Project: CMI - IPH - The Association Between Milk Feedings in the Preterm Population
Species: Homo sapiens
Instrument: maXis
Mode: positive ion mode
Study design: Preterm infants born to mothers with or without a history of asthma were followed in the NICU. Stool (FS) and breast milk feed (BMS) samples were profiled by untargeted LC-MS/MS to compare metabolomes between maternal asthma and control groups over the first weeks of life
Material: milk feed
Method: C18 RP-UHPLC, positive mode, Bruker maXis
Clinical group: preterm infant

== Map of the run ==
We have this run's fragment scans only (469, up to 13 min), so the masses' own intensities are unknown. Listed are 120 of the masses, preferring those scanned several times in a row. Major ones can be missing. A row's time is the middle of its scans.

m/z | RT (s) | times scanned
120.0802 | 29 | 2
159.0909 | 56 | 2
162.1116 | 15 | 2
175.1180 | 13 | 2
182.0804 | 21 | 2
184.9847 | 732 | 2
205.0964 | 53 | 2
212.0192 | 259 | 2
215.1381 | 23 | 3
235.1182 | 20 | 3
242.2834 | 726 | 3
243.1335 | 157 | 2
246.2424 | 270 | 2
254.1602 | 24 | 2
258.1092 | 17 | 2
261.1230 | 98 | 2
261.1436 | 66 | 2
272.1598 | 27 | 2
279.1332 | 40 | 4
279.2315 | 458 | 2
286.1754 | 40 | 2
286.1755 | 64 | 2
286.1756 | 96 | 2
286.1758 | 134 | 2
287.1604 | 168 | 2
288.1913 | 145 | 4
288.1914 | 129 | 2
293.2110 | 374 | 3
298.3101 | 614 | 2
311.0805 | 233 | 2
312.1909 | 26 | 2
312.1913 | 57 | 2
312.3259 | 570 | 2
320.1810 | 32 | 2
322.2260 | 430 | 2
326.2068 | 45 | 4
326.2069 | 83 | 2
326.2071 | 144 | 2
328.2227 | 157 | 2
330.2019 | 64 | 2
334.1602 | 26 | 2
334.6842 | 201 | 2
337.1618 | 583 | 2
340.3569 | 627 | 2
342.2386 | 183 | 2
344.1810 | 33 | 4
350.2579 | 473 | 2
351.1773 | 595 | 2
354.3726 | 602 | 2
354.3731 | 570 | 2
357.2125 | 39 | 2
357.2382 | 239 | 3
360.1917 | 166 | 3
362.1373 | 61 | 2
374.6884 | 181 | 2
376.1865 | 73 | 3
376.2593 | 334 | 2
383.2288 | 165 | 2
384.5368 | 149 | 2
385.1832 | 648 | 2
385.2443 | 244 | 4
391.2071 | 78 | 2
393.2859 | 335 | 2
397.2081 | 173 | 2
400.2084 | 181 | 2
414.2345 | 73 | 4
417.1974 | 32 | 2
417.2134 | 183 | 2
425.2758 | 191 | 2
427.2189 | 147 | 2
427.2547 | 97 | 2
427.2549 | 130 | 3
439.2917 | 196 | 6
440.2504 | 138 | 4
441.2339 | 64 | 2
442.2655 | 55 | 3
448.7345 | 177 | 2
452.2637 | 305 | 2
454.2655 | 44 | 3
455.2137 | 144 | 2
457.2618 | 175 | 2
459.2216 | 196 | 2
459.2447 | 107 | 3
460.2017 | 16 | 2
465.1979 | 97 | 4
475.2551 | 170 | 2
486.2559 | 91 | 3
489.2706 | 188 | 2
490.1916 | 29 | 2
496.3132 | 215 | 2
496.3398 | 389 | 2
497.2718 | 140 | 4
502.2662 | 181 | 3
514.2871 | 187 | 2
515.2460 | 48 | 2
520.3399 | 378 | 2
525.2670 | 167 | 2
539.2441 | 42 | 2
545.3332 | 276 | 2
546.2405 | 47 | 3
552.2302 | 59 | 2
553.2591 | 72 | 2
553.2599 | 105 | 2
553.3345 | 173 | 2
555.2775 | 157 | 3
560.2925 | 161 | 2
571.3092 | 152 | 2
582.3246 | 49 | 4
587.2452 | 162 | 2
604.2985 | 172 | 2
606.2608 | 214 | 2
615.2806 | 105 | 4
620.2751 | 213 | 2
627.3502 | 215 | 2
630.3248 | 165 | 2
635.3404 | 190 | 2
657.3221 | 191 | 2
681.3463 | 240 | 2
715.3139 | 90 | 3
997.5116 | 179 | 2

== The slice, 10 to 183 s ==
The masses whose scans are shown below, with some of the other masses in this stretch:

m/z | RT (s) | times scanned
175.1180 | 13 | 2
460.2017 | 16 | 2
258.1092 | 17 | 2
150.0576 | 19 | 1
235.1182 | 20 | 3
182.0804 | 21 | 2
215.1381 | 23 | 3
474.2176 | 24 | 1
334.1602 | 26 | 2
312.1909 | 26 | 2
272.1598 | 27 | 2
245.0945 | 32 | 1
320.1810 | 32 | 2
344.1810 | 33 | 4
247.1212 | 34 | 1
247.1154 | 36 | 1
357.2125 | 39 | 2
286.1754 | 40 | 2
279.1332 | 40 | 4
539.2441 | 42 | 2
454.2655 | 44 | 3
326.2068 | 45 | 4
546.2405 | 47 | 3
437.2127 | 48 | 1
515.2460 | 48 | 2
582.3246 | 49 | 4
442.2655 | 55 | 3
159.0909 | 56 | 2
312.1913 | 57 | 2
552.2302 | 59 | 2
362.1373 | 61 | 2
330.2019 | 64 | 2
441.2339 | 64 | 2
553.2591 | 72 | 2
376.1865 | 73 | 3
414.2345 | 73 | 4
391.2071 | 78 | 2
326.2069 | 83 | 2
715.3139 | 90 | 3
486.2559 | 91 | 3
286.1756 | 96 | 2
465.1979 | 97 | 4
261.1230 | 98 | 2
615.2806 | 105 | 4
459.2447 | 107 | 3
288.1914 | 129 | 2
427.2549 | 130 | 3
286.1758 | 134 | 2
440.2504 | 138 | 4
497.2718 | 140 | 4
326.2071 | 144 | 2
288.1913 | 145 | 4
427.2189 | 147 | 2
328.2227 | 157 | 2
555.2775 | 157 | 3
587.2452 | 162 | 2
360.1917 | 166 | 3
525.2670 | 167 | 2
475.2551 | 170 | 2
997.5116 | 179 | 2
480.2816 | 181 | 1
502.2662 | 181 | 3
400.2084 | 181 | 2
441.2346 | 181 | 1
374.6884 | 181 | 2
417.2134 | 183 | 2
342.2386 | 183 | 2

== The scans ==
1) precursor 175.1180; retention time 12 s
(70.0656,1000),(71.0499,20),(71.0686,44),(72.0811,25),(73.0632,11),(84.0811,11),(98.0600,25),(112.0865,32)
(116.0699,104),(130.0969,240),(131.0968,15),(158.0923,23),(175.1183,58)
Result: [M+H]+ of C6H14N4O2, probably Arginine, NC(N)=NCCCC(N)C(=O)O. Class: Carboxylic acids and derivatives.
Ranked candidates for C6H14N4O2 [M+H]+: Arginine, NC(N)=NCCCC(N)C(=O)O 0.85; not listed 0.15
Fragment ions: 70.0656 C4H8N+ (loss of C2H7N3O2); 116.0699 C5H10NO2+ (loss of CH5N3); 130.0969 C5H12N3O+ (loss of CH3NO); 175.1183 C6H15N4O2+ precursor

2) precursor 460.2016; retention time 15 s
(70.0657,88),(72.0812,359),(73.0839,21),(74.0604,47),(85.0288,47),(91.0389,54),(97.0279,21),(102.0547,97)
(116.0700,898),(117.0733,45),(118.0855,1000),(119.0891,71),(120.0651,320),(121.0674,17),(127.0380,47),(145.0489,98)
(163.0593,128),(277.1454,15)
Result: Low-mass fragments fit 120.0651 C4H10NO3+, 118.0855 C5H12NO2+, 116.0700 C5H10NO2+, 102.0547 C4H8NO2+, 91.0389 C3H7O3+, 72.0812 C4H10N+, 70.0657 C4H8N+. Ranked ion formulas (unconfirmed): C21H34NO8S+ 0.10.

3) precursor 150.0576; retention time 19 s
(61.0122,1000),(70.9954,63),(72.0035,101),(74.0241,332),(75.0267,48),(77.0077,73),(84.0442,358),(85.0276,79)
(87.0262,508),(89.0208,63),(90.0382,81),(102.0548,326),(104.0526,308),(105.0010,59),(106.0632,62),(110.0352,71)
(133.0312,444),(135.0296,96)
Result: Best structure, with high confidence: Methionine, CSCCC(N)C(=O)O (C5H11NO2S, [M+H]+). Class: Carboxylic acids and derivatives.
Ranked candidates for C5H11NO2S [M+H]+: Methionine, CSCCC(N)C(=O)O 0.96; not listed 0.04
Fragment ions: 70.9954 C3H3S+; 74.0241 C2H4NO2+ (loss of C3H8S); 84.0442 C4H6NO+; 85.0276 C4H5O2+; 87.0262 C4H7S+ (loss of CH5NO2); 102.0548 C4H8NO2+ (loss of CH4S); 104.0526 C4H10NS+ (loss of CH2O2); 105.0010 C3H5O2S+ (loss of C2H7N); 133.0312 C5H9O2S+ (loss of NH3)

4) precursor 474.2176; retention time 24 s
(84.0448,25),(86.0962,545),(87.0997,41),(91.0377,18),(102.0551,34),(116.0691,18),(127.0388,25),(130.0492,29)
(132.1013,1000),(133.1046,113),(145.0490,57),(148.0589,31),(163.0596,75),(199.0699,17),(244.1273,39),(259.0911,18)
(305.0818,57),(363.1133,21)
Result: Tentative composition C18H36NO13+. Another ion of the same compound would help confirm this.
Fragment ions: 86.0962 C5H12N+; 132.1013 C6H14NO2+; 145.0490 C6H9O4+; 163.0596 C6H11O5+

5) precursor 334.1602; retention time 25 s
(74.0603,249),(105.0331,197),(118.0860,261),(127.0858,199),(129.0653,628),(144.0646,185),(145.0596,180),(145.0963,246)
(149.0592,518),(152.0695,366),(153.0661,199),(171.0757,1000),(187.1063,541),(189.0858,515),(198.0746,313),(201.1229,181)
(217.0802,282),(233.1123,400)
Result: Tentatively Thr-Asp-Val, CC(C)C(NC(=O)C(CC(=O)O)NC(=O)C(N)C(C)O)C(=O)O or a related isomer (C13H23N3O7, [M+H]+).
Fragment ions: 74.0603 C3H8NO+; 105.0331 C7H5O+; 118.0860 C5H12NO2+; 127.0858 C6H11N2O+; 129.0653 C5H9N2O2+; 144.0646 C6H10NO3+ (loss of C7H14N2O4); 145.0596 C5H9N2O3+ (loss of C8H15NO4); 145.0963 C6H13N2O2+ (loss of C7H11NO5); 149.0592 C9H9O2+; 152.0695 C8H10NO2+ (loss of C5H14N2O5); 153.0661 C7H9N2O2+ (loss of C6H15NO5); 171.0757 C7H11N2O3+ (loss of C6H13NO4); 187.1063 C8H15N2O3+ (loss of C5H9NO4); 189.0858 C7H13N2O4+ (loss of C6H11NO3); 198.0746 C9H12NO4+ (loss of C4H12N2O3); 201.1229 C9H17N2O3+ (loss of C4H7NO4); 217.0802 C8H13N2O5+ (loss of C5H11NO2); 233.1123 C9H17N2O5+ (loss of C4H7NO2)

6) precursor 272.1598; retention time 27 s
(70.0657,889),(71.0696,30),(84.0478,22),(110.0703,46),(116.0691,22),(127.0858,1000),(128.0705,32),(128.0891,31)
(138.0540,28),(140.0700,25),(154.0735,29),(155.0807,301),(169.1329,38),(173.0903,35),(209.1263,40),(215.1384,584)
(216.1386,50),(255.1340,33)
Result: Tentatively Gly-Pro-Val, CC(C)C(NC(=O)C1CCCN1C(=O)CN)C(=O)O or a related isomer (C12H21N3O4, [M+H]+).
Fragment ions: 70.0657 C4H8N+; 110.0703 C5H8N3+ (loss of C7H14O4); 127.0858 C6H11N2O+ (loss of C6H11NO3); 155.0807 C7H11N2O2+ (loss of C5H11NO2); 215.1384 C10H19N2O3+ (loss of C2H3NO)

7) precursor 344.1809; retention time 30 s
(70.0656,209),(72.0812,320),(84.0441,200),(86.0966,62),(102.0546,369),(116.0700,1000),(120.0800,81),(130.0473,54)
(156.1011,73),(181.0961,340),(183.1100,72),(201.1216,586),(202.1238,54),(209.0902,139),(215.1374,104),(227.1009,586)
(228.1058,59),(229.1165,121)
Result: Tentatively Glu-Val-Pro, CC(C)C(NC(=O)C(N)CCC(=O)O)C(=O)N1CCCC1C(=O)O or a related isomer (C15H25N3O6, [M+H]+). Class: Carboxylic acids and derivatives.
Fragment ions: 70.0656 C4H8N+; 72.0812 C4H10N+; 84.0441 C4H6NO+; 86.0966 C5H12N+; 102.0546 C4H8NO2+; 116.0700 C5H10NO2+; 120.0800 C8H10N+; 156.1011 C8H14NO2+ (loss of C7H12N2O4); 181.0961 C9H13N2O2+ (loss of C6H13NO4); 201.1216 C9H17N2O3+ (loss of C6H9NO3); 209.0902 C10H13N2O3+ (loss of C5H13NO3); 215.1374 C10H19N2O3+ (loss of C5H7NO3); 227.1009 C10H15N2O4+ (loss of C5H11NO2); 229.1165 C10H17N2O4+ (loss of C5H9NO2)

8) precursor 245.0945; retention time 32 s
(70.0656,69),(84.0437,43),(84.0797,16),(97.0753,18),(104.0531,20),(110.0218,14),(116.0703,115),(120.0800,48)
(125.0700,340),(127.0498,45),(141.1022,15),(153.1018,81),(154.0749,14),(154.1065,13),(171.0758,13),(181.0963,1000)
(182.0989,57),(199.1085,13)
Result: Tentatively Cyclo(L-Pro-OMet), C[S+]([O-])CCC1NC(=O)C2CCCN2C1=O or a related isomer (C10H16N2O3S, [M+H]+).
Fragment ions: 70.0656 C4H8N+ (loss of C6H9NO3S); 84.0437 C4H6NO+ (loss of C6H11NO2S); 116.0703 C5H10NO2+ (loss of C5H7NOS); 120.0800 C8H10N+ (loss of C2H7NO3S); 125.0700 C6H9N2O+ (loss of C4H8O2S); 127.0498 C5H7N2O2+ (loss of C5H10OS); 153.1018 C8H13N2O+ (loss of C2H4O2S); 181.0963 C9H13N2O2+ (loss of CH4OS)

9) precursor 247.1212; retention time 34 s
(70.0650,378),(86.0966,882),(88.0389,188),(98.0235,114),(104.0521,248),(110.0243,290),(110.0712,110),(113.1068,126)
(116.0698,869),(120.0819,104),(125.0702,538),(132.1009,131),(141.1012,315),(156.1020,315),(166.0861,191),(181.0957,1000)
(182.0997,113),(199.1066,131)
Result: Low-mass fragments fit 156.1020 C8H14NO2+, 116.0698 C5H10NO2+, 113.1068 C6H13N2+, 110.0243 C5H4NO2+, 98.0235 C4H4NO2+, 88.0389 C3H6NO2+, 86.0966 C5H12N+, 70.0650 C4H8N+. Often a marker: 86.0966 (leucine or isoleucine immonium), 70.0650 (proline immonium); isomers are possible. Ranked ion formulas (unconfirmed): C9H19N4O2S+ 0.26.

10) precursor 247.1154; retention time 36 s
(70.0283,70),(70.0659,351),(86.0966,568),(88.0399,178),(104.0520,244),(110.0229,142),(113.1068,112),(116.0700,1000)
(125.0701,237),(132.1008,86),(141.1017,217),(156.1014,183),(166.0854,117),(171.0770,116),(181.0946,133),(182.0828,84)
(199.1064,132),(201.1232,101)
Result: Low-mass fragments fit 116.0700 C5H10NO2+, 113.1068 C6H13N2+, 110.0229 C5H4NO2+, 88.0399 C3H6NO2+, 86.0966 C5H12N+, 70.0659 C4H8N+, 70.0283 C3H4NO+. Often a marker: 86.0966 (leucine or isoleucine immonium), 70.0659 (proline immonium); isomers are possible.

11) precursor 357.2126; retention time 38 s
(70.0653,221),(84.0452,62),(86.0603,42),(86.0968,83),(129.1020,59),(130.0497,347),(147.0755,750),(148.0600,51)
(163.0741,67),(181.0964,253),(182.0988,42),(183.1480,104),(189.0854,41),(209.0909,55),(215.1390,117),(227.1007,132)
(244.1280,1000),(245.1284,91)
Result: Tentatively Ile-Pro-Gln, CCC(C)C(N)C(=O)N1CCCC1C(=O)NC(CCC(N)=O)C(=O)O or a related isomer (C16H28N4O5, [M+H]+).
Ranked candidates for C16H28N4O5 [M+H]+: Ile-Pro-Gln, CCC(C)C(N)C(=O)N1CCCC1C(=O)NC(CCC(N)=O)C(=O)O 0.38; Leu-Pro-Gln, CC(C)CC(N)C(=O)N1CCCC1C(=O)NC(CCC(N)=O)C(=O)O 0.20; not listed 0.42
Fragment ions: 70.0653 C4H8N+; 84.0452 C4H6NO+; 86.0603 C4H8NO+; 86.0968 C5H12N+; 129.1020 C6H13N2O+; 130.0497 C5H8NO3+; 147.0755 C5H11N2O3+; 148.0600 C5H10NO4+; 163.0741 C10H11O2+ (loss of C6H18N4O3); 181.0964 C9H13N2O2+ (loss of C7H16N2O3); 183.1480 C10H19N2O+ (loss of C6H10N2O4); 189.0854 C7H13N2O4+ (loss of C9H16N2O); 209.0909 C10H13N2O3+ (loss of C6H16N2O2); 215.1390 C10H19N2O3+ (loss of C6H10N2O2); 227.1007 C10H15N2O4+ (loss of C6H14N2O); 244.1280 C10H18N3O4+ (loss of C6H11NO)

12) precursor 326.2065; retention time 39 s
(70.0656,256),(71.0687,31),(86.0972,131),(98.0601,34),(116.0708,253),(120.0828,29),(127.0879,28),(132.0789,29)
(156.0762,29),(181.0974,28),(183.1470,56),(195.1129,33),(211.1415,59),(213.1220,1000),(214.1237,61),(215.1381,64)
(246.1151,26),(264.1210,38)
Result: Tentatively Ile-Pro-Pro, CCC(C)C(N)C(=O)N1CCCC1C(=O)N1CCCC1C(=O)O or a related isomer (C16H27N3O4, [M+H]+). Class: Polypeptides.
Ranked candidates for C16H27N3O4 [M+H]+: Ile-Pro-Pro, CCC(C)C(N)C(=O)N1CCCC1C(=O)N1CCCC1C(=O)O 0.34; Leu-Pro-Pro, CC(C)CC(N)C(=O)N1CCCC1C(=O)N1CCCC1C(=O)O 0.30; not listed 0.36
Fragment ions: 70.0656 C4H8N+; 86.0972 C5H12N+; 116.0708 C5H10NO2+; 213.1220 C10H17N2O3+ (loss of C6H11NO); 215.1381 C10H19N2O3+ (loss of C6H9NO)

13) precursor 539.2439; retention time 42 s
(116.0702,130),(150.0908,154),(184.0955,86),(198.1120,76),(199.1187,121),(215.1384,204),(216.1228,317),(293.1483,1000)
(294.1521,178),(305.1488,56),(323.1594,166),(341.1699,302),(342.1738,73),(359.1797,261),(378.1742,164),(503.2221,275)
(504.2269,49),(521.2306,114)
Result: Ion C22H39N2O13+, likely [M+H]+ of C22H38N2O13; structure open.
Fragment ions: 116.0702 C5H10NO2+; 150.0908 C9H12NO+; 184.0955 C9H14NO3+; 198.1120 C10H16NO3+; 215.1384 C10H19N2O3+; 216.1228 C10H18NO4+; 293.1483 C15H21N2O4+; 341.1699 C16H25N2O6+ (loss of C6H14O7); 359.1797 C16H27N2O7+ (loss of C6H12O6); 378.1742 C16H28NO9+ (loss of C6H11NO4); 503.2221 C22H35N2O11+ (loss of 2 H2O); 521.2306 C22H37N2O12+ (loss of H2O)

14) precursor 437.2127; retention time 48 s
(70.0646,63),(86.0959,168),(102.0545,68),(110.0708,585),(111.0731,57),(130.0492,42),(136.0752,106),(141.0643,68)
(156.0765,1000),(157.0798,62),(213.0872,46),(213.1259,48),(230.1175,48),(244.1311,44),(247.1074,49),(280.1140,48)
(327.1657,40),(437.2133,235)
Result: Ion C19H29N6O6+, likely [M+H-H2O]+ of C19H30N6O7; structure open. This scan alone may not settle the call.
Ranked candidates for C19H30N6O7 [M+H-H2O]+: CCC(C)C(NC(=O)CNC(=O)C(N)CCC(=O)O)C(=O)NC(Cc1cnc[nH]1)C(=O)O (in silico) 0.11; not listed 0.89
Fragment ions: 70.0646 C4H8N+; 86.0959 C5H12N+; 102.0545 C4H8NO2+; 110.0708 C5H8N3+; 130.0492 C5H8NO3+; 136.0752 C8H10NO+; 141.0643 C6H9N2O2+; 156.0765 C6H10N3O2+; 213.1259 C15H17O+; 230.1175 C14H16NO2+; 244.1311 C15H18NO2+ (loss of C4H11N5O4); 247.1074 C13H15N2O3+ (loss of C6H14N4O3); 437.2133 C19H29N6O6+ precursor

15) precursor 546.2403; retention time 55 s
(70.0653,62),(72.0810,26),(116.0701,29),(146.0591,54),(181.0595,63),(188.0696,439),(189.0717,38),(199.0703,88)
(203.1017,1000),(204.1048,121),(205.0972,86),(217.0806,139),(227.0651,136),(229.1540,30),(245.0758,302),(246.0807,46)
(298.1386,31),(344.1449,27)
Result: Ion C22H36N5O11+, likely [M+H]+ of C22H35N5O11; structure open.
Ranked candidates for C22H35N5O11 [M+H]+: CC(C)C(NC(=O)C(CCC(=O)O)NC(=O)C(N)CC(=O)O)C(=O)N1CCCC1C(=O)NC(CO)C(=O)O (in silico) 0.13; CC(C)C(NC(=O)C(CC(=O)O)NC(=O)C(N)CCC(=O)O)C(=O)N1CCCC1C(=O)NC(CO)C(=O)O (in silico) 0.04; not listed 0.83
Fragment ions: 70.0653 C4H8N+; 146.0591 C9H8NO+; 181.0595 C8H9N2O3+; 188.0696 C11H10NO2+; 199.0703 C8H11N2O4+; 203.1017 C8H15N2O4+; 205.0972 C11H13N2O2+; 217.0806 C8H13N2O5+; 227.0651 C9H11N2O5+; 245.0758 C9H13N2O6+

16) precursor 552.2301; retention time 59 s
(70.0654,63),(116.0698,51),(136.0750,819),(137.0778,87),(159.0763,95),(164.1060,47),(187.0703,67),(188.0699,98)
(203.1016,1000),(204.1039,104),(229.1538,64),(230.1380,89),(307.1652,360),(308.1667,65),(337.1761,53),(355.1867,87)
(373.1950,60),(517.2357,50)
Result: Tentatively CC(NC(=O)C(N)CC(=O)O)C(=O)NC(Cc1ccc(O)cc1)C(=O)N1CCCC1C(=O)NC(CO)C(=O)O or a related isomer (C24H33N5O10, [M+H]+). Class: Polypeptides.
Ranked candidates for C24H33N5O10 [M+H]+: CC(NC(=O)C(N)CC(=O)O)C(=O)NC(Cc1ccc(O)cc1)C(=O)N1CCCC1C(=O)NC(CO)C(=O)O 0.15; not listed 0.85
Fragment ions: 70.0654 C4H8N+; 116.0698 C5H10NO2+; 136.0750 C8H10NO+; 159.0763 C6H11N2O3+; 164.1060 C10H14NO+; 187.0703 C7H11N2O4+; 188.0699 C11H10NO2+; 203.1016 C8H15N2O4+; 229.1538 C11H21N2O3+; 307.1652 C16H23N2O4+; 373.1950 C17H29N2O7+ (loss of C7H5N3O3)

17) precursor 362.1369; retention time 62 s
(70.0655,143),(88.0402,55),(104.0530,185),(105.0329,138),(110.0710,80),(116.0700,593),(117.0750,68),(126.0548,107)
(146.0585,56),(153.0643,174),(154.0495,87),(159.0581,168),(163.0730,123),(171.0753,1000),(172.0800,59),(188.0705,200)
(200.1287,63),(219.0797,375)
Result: Tentatively Asp-Met-Pro, CSCCC(NC(=O)C(N)CC(=O)O)C(=O)N1CCCC1C(=O)O or a related isomer (C14H23N3O6S, [M+H]+).
Fragment ions: 70.0655 C4H8N+; 88.0402 C3H6NO2+; 104.0530 C4H10NS+; 105.0329 C7H5O+; 110.0710 C5H8N3+; 116.0700 C5H10NO2+; 126.0548 C6H8NO2+; 146.0585 C9H8NO+; 153.0643 C7H9N2O2+; 154.0495 C7H8NO3+; 159.0581 C6H11N2OS+; 163.0730 C8H9N3O+•; 171.0753 C7H11N2O3+ (loss of C7H13NO3S); 188.0705 C11H10NO2+; 200.1287 C10H18NO3+ (loss of C4H6N2O3S); 219.0797 C8H15N2O3S+ (loss of C6H9NO3)

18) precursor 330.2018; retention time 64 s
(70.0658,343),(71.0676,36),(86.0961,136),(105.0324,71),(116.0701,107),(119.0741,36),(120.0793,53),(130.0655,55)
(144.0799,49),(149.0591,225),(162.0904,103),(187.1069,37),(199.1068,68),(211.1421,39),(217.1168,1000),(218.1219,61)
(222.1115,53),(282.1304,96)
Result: Tentatively Ile-Pro-Thr, CCC(C)C(N)C(=O)N1CCCC1C(=O)NC(C(=O)O)C(C)O or a related isomer (C15H27N3O5, [M+H]+).
Ranked candidates for C15H27N3O5 [M+H]+: Ile-Pro-Thr, CCC(C)C(N)C(=O)N1CCCC1C(=O)NC(C(=O)O)C(C)O 0.17; Leu-Pro-Thr, CC(C)CC(N)C(=O)N1CCCC1C(=O)NC(C(=O)O)C(C)O 0.04; not listed 0.79
Fragment ions: 70.0658 C4H8N+; 86.0961 C5H12N+; 105.0324 C7H5O+; 116.0701 C5H10NO2+; 120.0793 C8H10N+; 130.0655 C9H8N+; 144.0799 C10H10N+; 149.0591 C9H9O2+; 162.0904 C10H12NO+; 199.1068 C9H15N2O3+ (loss of C6H13NO2); 217.1168 C9H17N2O4+ (loss of C6H11NO); 222.1115 C12H16NO3+

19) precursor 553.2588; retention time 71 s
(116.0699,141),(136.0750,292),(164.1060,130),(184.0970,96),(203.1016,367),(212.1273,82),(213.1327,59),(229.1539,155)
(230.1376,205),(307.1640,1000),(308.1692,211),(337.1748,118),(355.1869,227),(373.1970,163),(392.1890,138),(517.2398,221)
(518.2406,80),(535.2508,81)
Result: Precursor loses C6H12O6 to 373.1970, C12H20O10 to 229.1539. Low-mass fragments fit 116.0699 C5H10NO2+.

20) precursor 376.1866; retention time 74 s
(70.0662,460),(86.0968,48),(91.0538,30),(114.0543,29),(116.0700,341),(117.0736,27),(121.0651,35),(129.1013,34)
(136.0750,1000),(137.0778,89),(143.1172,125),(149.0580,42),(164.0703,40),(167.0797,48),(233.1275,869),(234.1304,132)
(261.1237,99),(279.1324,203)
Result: Tentatively Pro-Tyr-Pro, O=C(NC(Cc1ccc(O)cc1)C(=O)N1CCCC1C(=O)O)C1CCCN1 or a related isomer (C19H25N3O5, [M+H]+).
Fragment ions: 86.0968 C5H12N+; 116.0700 C5H10NO2+; 136.0750 C8H10NO+; 143.1172 C7H15N2O+; 167.0797 C8H11N2O2+; 233.1275 C13H17N2O2+ (loss of C6H9NO3); 261.1237 C14H17N2O3+ (loss of C5H9NO2); 279.1324 C14H19N2O4+ (loss of C5H7NO)

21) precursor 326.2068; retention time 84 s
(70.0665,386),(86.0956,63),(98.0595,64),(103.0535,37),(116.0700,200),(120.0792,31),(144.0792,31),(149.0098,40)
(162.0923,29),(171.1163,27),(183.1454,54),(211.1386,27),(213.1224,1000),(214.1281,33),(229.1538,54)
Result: Tentatively Ile-Pro-Pro, CCC(C)C(N)C(=O)N1CCCC1C(=O)N1CCCC1C(=O)O or a related isomer (C16H27N3O4, [M+H]+). Class: Polypeptides.
Ranked candidates for C16H27N3O4 [M+H]+: Ile-Pro-Pro, CCC(C)C(N)C(=O)N1CCCC1C(=O)N1CCCC1C(=O)O 0.34; Leu-Pro-Pro, CC(C)CC(N)C(=O)N1CCCC1C(=O)N1CCCC1C(=O)O 0.30; not listed 0.36
Fragment ions: 86.0956 C5H12N+; 98.0595 C5H8NO+; 116.0700 C5H10NO2+; 213.1224 C10H17N2O3+ (loss of C6H11NO); 229.1538 C11H21N2O3+ (loss of C5H7NO)

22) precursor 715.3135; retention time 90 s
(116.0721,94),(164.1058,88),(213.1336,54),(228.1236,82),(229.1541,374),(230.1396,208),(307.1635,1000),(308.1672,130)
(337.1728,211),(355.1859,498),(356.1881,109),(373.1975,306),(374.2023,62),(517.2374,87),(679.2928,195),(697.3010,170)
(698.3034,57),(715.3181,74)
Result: Precursor loses H2O to 697.3010, 2 H2O to 679.2928. Ranked ion formulas (unconfirmed): C29H51N2O18+ 0.14.

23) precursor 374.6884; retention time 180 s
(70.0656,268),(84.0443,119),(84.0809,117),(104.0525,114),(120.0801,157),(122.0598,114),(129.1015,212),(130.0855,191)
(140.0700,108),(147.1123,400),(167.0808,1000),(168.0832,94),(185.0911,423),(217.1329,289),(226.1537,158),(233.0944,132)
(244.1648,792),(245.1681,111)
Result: Low-mass fragments fit 120.0801 C8H10N+, 84.0809 C5H10N+, 84.0443 C4H6NO+, 70.0656 C4H8N+. Often a marker: 120.0801 (phenylalanine immonium), 70.0656 (proline immonium); isomers are possible.

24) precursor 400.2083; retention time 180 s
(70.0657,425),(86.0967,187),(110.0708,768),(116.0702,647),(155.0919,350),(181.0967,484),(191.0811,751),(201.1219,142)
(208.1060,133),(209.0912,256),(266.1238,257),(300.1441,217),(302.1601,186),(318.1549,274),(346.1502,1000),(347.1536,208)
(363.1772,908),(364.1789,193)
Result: Low-mass fragments fit 116.0702 C5H10NO2+, 86.0967 C5H12N+, 70.0657 C4H8N+. Often a marker: 86.0967 (leucine or isoleucine immonium), 70.0657 (proline immonium); isomers are possible.

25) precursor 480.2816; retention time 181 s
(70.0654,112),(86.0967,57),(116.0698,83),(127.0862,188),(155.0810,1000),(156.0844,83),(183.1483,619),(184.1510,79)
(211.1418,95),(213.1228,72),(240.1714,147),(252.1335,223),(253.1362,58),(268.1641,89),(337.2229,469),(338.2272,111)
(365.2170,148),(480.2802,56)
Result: Tentatively CCC(C)C(NC(=O)C1CCCN1C(=O)CNC(=O)C1CCCN1)C(=O)N1CCCC1C(=O)O or a related isomer (C23H37N5O6, [M+H]+). Class: Polypeptides.
Fragment ions: 70.0654 C4H8N+; 86.0967 C5H12N+; 116.0698 C5H10NO2+; 127.0862 C6H11N2O+; 155.0810 C7H11N2O2+; 183.1483 C10H19N2O+; 213.1228 C10H17N2O3+; 252.1335 C12H18N3O3+; 268.1641 C13H22N3O3+; 337.2229 C17H29N4O3+ (loss of C6H9NO3); 365.2170 C18H29N4O4+ (loss of C5H9NO2); 480.2802 C23H38N5O6+ precursor

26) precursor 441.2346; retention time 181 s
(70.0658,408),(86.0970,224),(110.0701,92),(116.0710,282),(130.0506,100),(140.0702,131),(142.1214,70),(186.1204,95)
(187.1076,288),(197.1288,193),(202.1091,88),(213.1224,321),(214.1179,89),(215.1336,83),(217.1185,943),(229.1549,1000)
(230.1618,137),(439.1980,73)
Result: Ion C20H33N4O7+, likely [M+H]+ of C20H32N4O7; structure open.
Fragment ions: 70.0658 C4H8N+; 86.0970 C5H12N+; 110.0701 C5H8N3+; 116.0710 C5H10NO2+; 130.0506 C5H8NO3+; 140.0702 C7H10NO2+; 142.1214 C8H16NO+; 187.1076 C8H15N2O3+; 197.1288 C10H17N2O2+; 213.1224 C10H17N2O3+; 214.1179 C9H16N3O3+; 217.1185 C9H17N2O4+; 229.1549 C11H21N2O3+

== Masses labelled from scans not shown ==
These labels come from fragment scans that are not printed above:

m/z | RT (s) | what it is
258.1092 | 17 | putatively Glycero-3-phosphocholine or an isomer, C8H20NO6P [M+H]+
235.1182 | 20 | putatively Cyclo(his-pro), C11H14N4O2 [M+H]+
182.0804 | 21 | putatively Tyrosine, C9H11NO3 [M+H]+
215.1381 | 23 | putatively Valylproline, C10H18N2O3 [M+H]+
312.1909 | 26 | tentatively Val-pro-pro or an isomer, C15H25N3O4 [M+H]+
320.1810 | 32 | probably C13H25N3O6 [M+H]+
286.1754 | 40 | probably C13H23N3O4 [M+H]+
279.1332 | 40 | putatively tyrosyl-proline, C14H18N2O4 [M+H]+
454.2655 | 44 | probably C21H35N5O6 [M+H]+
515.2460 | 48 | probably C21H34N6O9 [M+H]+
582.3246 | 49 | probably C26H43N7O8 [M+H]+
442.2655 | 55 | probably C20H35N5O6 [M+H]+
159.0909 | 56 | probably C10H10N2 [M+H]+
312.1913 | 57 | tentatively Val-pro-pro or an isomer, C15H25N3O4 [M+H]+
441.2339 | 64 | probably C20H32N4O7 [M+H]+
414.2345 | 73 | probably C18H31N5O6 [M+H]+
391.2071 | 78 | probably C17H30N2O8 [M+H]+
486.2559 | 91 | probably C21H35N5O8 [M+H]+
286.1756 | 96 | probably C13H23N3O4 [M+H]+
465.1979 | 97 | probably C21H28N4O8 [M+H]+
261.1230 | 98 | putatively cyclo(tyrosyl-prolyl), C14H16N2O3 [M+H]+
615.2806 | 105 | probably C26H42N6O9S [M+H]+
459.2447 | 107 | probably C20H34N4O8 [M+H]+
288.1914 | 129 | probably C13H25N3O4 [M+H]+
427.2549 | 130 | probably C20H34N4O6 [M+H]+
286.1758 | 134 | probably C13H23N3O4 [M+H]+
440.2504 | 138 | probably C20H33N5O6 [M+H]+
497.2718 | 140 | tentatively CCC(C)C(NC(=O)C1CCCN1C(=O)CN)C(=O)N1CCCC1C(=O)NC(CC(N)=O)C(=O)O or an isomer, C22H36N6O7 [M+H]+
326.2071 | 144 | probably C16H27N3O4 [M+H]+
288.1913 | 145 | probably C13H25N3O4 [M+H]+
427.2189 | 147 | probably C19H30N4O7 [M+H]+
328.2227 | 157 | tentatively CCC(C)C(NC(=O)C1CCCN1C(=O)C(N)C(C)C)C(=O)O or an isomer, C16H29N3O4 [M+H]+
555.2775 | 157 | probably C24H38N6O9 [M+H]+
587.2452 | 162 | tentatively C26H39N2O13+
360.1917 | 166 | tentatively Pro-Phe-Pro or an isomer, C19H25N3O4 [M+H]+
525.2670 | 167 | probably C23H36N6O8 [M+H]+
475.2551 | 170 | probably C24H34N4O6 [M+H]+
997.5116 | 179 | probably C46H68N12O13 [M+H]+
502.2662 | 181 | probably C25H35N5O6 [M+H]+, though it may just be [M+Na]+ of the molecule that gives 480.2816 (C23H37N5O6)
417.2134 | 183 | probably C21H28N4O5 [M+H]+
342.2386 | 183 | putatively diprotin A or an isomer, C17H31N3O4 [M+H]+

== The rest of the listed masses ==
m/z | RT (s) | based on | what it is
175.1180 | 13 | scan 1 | likely Arginine, C6H14N4O2 [M+H]+
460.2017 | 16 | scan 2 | no label
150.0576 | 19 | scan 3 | Methionine, C5H11NO2S [M+H]+
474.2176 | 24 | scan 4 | tentatively C18H36NO13+
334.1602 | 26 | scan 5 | tentatively Thr-Asp-Val or an isomer, C13H23N3O7 [M+H]+
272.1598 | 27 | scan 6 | tentatively Gly-Pro-Val or an isomer, C12H21N3O4 [M+H]+
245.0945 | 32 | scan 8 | tentatively Cyclo(L-Pro-OMet) or an isomer, C10H16N2O3S [M+H]+
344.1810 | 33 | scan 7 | tentatively Glu-Val-Pro or an isomer, C15H25N3O6 [M+H]+
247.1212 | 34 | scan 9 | no label
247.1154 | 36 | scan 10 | no label
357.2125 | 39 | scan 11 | tentatively Ile-Pro-Gln or an isomer, C16H28N4O5 [M+H]+
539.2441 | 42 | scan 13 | probably C22H38N2O13 [M+H]+
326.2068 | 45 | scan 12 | tentatively Ile-Pro-Pro or an isomer, C16H27N3O4 [M+H]+
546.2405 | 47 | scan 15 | probably C22H35N5O11 [M+H]+
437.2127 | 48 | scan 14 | probably C19H30N6O7 [M+H-H2O]+
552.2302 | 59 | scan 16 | tentatively CC(NC(=O)C(N)CC(=O)O)C(=O)NC(Cc1ccc(O)cc1)C(=O)N1CCCC1C(=O)NC(CO)C(=O)O or an isomer, C24H33N5O10 [M+H]+
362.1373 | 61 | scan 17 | tentatively Asp-Met-Pro or an isomer, C14H23N3O6S [M+H]+
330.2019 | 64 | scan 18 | tentatively Ile-Pro-Thr or an isomer, C15H27N3O5 [M+H]+
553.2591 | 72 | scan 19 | no label
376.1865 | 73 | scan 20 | tentatively Pro-Tyr-Pro or an isomer, C19H25N3O5 [M+H]+
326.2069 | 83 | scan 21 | tentatively Ile-Pro-Pro or an isomer, C16H27N3O4 [M+H]+
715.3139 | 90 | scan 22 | no label
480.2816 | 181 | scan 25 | tentatively CCC(C)C(NC(=O)C1CCCN1C(=O)CNC(=O)C1CCCN1)C(=O)N1CCCC1C(=O)O or an isomer, C23H37N5O6 [M+H]+
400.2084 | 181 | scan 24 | no label
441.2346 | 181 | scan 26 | probably C20H32N4O7 [M+H]+
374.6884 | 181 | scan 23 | no label